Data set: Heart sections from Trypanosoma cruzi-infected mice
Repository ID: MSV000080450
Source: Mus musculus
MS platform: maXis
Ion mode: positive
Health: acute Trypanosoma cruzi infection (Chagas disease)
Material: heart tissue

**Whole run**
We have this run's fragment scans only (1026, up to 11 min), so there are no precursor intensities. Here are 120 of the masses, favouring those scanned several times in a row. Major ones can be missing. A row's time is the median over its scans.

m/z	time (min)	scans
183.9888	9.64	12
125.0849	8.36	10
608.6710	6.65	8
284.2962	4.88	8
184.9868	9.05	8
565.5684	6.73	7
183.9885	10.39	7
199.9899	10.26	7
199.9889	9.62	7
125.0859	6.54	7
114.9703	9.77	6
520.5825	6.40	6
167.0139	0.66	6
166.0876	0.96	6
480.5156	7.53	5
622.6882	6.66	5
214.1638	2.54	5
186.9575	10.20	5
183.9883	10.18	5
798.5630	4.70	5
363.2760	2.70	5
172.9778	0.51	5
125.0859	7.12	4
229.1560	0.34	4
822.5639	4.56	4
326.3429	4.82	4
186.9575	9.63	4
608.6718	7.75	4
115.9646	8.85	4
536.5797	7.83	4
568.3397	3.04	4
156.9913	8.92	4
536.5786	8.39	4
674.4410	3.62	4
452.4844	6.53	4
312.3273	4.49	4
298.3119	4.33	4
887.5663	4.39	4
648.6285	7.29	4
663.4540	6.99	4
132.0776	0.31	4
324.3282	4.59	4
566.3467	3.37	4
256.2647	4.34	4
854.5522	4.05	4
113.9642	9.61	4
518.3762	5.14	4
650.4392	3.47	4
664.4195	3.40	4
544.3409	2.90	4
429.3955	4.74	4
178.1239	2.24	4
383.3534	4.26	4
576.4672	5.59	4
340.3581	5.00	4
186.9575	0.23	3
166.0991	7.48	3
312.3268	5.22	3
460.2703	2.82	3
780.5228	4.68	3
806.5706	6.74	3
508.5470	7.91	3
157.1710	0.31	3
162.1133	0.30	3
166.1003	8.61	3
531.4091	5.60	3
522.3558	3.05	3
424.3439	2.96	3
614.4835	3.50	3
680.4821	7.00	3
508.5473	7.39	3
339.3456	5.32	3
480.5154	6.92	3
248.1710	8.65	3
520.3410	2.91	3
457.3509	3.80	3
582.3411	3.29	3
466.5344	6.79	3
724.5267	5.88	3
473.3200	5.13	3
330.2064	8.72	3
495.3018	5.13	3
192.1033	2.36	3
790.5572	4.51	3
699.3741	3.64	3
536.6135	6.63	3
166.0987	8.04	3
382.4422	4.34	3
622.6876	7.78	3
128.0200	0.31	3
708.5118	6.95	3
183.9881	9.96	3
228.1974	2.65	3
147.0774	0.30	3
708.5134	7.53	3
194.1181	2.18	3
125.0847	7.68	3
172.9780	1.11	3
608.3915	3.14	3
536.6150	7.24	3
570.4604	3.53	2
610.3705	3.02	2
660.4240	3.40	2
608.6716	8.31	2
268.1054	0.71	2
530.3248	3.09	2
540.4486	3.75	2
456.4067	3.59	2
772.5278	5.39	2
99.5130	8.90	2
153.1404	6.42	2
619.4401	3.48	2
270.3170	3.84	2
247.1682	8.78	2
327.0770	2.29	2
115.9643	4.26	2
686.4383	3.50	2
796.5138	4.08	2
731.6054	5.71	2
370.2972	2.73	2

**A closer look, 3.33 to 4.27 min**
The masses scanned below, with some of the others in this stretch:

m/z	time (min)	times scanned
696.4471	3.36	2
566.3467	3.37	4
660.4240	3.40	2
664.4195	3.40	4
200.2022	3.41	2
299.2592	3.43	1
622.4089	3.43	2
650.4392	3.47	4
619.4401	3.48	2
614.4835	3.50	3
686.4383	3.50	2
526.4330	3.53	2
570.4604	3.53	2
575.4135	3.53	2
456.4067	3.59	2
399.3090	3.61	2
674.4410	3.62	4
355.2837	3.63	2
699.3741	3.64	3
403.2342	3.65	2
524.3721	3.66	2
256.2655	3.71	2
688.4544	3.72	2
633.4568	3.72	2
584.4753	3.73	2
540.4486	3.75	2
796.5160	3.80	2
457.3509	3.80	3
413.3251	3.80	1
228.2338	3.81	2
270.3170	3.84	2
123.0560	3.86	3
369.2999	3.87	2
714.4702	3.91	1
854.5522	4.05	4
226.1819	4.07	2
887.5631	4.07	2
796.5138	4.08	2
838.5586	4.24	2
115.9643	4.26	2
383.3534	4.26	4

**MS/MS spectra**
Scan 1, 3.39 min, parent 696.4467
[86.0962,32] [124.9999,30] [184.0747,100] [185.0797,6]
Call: Small ions: 86.0962 C5H12N+. Tentative formulas, best first: C34H67NO11P+, score 0.25. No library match.

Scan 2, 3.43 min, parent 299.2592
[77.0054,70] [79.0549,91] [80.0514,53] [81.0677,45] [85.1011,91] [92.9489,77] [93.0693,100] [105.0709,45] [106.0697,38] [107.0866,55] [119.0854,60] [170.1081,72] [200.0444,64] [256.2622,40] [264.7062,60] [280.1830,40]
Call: The ion is C18H35O3+. A better scan would help confirm this.

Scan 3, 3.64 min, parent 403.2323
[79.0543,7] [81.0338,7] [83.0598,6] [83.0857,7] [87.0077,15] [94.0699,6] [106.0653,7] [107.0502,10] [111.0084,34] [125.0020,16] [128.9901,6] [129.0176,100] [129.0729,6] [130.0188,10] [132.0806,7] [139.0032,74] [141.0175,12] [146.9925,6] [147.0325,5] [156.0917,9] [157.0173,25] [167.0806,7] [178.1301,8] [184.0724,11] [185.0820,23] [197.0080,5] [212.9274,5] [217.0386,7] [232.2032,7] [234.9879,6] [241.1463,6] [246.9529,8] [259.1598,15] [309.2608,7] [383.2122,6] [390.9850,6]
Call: Ion formula probably C20H35O8+. Confidence 0.66. Likely class: Carboxylic acids and derivatives.
Assigned peaks: 79.0543 = C6H7+; 81.0338 = C5H5O+; 83.0857 = C6H11+; 87.0077 = C3H3O3+; 107.0502 = C7H7O+; 111.0084 = C5H3O3+; 129.0176 = C5H5O4+; 141.0175 = C6H5O4+; 146.9925 = C4H3O6+; 185.0820 = C9H13O4+; 197.0080 = C8H5O6+

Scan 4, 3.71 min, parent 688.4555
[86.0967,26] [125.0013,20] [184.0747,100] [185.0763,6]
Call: Ion formula probably C36H67NO9P+. Confidence 0.88. Likely class: Glycerophospholipids.
Assigned peaks: 86.0967 = C5H12N+

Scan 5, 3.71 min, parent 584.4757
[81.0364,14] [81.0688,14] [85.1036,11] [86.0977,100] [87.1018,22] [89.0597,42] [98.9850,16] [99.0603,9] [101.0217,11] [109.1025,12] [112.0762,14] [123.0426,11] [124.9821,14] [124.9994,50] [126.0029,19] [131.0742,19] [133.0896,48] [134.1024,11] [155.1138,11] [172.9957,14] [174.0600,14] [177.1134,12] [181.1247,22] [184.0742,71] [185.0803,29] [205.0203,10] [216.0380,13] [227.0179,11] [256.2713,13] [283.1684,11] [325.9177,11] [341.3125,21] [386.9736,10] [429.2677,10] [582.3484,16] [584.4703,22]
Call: Small ions: 109.1025 C8H13+, 89.0597 C4H9O2+, 86.0977 C5H12N+. Possible markers: 89.0597 (polyethylene glycol unit). Formula: undetermined. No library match.

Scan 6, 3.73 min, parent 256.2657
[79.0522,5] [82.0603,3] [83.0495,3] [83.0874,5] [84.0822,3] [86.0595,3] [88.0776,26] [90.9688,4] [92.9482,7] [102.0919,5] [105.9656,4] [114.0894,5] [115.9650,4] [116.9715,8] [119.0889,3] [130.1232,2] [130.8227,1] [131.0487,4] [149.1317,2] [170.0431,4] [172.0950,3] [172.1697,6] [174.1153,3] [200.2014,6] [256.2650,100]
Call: The ion is C16H34NO+. A better scan would help confirm this.

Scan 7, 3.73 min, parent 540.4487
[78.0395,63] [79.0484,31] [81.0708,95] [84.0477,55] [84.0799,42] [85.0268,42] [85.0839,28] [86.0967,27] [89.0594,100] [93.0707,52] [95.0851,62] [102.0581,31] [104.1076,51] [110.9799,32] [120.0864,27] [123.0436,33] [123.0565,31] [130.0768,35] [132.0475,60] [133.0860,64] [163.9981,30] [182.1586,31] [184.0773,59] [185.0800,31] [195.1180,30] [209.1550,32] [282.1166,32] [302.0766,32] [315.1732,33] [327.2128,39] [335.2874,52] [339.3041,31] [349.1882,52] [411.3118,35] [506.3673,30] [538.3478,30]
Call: Small ions: 104.1076 C5H14NO+, 93.0707 C7H9+, 89.0594 C4H9O2+, 86.0967 C5H12N+, 84.0799 C5H10N+, 81.0708 C6H9+. Possible markers: 104.1076 (choline), 89.0594 (polyethylene glycol unit), 86.0967 (leucine or isoleucine immonium). Formula: undetermined. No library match.

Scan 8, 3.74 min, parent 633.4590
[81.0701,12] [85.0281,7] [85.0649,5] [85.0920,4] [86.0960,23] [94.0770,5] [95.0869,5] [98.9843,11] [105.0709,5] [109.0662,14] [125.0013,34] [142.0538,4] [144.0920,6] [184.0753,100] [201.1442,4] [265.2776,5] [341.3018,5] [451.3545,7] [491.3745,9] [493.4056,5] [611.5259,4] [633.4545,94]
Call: Tentatively the lipid LPC 25:3 or its isomer PC O-25:3 (C33H62NO7P, [M+NH4]+). A better scan would help confirm this. Confidence 0.67.
Assigned peaks: 81.0701 = C6H9+; 85.0281 = C4H5O2+; 85.0649 = C5H9O+; 86.0960 = C5H12N+; 95.0869 = C7H11+; 98.9843 = H4O4P+; 105.0709 = C8H9+; 109.0662 = C7H9O+; 633.4545 = C33H66N2O7P+ precursor

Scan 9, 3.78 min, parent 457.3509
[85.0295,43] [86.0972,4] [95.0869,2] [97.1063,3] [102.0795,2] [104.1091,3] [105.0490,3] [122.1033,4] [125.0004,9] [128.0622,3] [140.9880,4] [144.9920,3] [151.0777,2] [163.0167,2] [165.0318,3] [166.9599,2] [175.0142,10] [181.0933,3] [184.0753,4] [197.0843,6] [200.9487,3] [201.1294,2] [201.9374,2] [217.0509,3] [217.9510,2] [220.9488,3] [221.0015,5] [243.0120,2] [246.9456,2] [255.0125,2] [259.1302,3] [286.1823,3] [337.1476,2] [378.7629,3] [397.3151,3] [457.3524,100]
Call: Small ions: 95.0869 C7H11+, 86.0972 C5H12N+, 85.0295 C4H5O2+. Formula: undetermined. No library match.

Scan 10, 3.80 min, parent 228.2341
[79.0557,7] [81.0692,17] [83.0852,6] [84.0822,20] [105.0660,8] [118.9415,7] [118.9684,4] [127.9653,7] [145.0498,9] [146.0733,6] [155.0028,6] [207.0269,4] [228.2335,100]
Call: Ion formula probably C14H30NO+. A better scan would help confirm this.

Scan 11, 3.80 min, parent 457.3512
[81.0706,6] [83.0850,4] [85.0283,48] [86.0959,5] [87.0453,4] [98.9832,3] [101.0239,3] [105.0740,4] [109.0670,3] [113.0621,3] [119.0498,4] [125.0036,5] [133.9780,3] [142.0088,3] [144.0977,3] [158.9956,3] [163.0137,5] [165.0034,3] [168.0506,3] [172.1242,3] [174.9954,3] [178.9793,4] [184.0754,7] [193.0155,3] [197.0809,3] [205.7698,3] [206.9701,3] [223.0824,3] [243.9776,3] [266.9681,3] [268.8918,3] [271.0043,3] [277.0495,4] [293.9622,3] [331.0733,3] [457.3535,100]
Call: Small ions: 87.0453 C4H7O2+, 86.0959 C5H12N+, 83.0850 C6H11+, 81.0706 C6H9+. Formula: undetermined. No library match.

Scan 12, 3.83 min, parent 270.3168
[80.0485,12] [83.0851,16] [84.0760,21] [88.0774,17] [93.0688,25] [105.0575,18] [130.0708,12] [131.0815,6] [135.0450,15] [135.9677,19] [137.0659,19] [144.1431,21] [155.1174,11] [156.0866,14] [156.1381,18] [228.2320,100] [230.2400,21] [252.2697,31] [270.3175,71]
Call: Ion formula probably C18H40N+. A better scan would help confirm this.

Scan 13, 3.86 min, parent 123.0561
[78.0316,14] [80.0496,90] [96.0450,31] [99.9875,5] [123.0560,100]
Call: Likely Nicotinamide, NC(=O)c1cccnc1 (C6H6N2O, [M+H]+). A better scan would help confirm this. Confidence 0.75.
Possible structures for C6H6N2O [M+H]+ (probability): 75% Nicotinamide, NC(=O)c1cccnc1; 25% something else
Assigned peaks: 80.0496 = C5H6N+ (HNCO lost); 96.0450 = C5H6NO+ (HCN lost); 123.0560 = C6H7N2O+ precursor

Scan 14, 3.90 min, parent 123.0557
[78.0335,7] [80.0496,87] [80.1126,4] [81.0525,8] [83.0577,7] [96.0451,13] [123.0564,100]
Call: Precursor loses HCN to 96.0451, HNCO to 80.0496. Tentative formulas, best first: C6H7N2O+, score 0.59. The first would be C6H6N2O as [M+H]+. Assuming C6H7N2O+: fragments: 96.0451 C5H6NO+, 80.0496 C5H6N+, 78.0335 C5H4N+. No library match.

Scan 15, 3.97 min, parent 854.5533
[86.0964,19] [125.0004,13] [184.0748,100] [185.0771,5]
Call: Tentatively the lipid PC 38:6;O3 (C46H80NO11P, [M+H]+). Confidence 0.64.
Assigned peaks: 86.0964 = C5H12N+

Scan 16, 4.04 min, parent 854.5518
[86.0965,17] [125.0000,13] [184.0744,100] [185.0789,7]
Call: Tentatively the lipid PC 38:6;O3 (C46H80NO11P, [M+H]+). Confidence 0.64.
Assigned peaks: 86.0965 = C5H12N+

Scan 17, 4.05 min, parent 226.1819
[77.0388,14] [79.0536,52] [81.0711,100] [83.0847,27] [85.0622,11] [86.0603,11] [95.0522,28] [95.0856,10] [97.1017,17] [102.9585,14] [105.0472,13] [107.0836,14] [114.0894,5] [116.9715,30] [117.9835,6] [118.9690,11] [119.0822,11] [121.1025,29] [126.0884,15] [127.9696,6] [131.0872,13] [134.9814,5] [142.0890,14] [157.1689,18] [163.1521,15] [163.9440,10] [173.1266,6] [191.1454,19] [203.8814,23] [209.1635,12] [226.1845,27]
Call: The ion is C13H24NO2+. A better scan would help confirm this. Confidence 0.96.
Assigned peaks: 77.0388 = C6H5+; 79.0536 = C6H7+; 81.0711 = C6H9+; 83.0847 = C6H11+; 86.0603 = C4H8NO+; 95.0856 = C7H11+; 97.1017 = C7H13+; 121.1025 = C9H13+; 131.0872 = C10H11+

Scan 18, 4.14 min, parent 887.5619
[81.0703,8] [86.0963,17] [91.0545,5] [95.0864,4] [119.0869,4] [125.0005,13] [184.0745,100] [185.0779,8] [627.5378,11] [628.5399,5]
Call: Small ions: 86.0963 C5H12N+, 81.0703 C6H9+. Formula: undetermined. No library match.

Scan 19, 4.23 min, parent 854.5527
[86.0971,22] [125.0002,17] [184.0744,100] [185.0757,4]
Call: Tentatively the lipid PC 38:6;O3 (C46H80NO11P, [M+H]+). Confidence 0.64.
Assigned peaks: 86.0971 = C5H12N+

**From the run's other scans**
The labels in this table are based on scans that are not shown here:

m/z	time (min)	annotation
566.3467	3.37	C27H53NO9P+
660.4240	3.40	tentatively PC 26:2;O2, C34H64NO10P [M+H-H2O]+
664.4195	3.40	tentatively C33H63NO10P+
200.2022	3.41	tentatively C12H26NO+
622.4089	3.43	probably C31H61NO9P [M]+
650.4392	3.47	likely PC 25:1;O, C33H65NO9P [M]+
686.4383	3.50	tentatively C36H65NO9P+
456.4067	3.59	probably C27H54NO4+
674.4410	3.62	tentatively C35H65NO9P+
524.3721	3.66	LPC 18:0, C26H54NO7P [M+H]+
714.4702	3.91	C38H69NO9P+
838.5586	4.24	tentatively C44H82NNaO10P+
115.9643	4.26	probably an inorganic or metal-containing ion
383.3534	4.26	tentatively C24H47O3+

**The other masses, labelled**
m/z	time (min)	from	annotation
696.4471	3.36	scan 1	not assigned
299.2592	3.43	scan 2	probably C18H35O3+
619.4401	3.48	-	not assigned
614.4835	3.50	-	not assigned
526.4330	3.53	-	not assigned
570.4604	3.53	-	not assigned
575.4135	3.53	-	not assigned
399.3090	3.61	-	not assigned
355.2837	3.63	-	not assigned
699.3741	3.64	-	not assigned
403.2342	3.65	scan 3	tentatively C20H35O8+
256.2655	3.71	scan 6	probably C16H34NO+
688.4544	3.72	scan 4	tentatively C36H67NO9P+
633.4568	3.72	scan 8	tentatively LPC 25:3 or its isomer PC O-25:3, C33H62NO7P [M+NH4]+
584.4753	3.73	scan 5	not assigned
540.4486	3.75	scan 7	not assigned
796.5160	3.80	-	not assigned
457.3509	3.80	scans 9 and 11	not assigned
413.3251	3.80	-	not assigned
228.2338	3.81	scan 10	tentatively C14H30NO+
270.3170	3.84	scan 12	tentatively C18H40N+
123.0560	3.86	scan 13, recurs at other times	likely Nicotinamide, C6H6N2O [M+H]+ (perhaps background, or a peak's tail)
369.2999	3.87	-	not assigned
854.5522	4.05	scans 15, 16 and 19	tentatively PC 38:6;O3, C46H80NO11P [M+H]+
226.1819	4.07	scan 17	probably C13H24NO2+
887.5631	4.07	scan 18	not assigned
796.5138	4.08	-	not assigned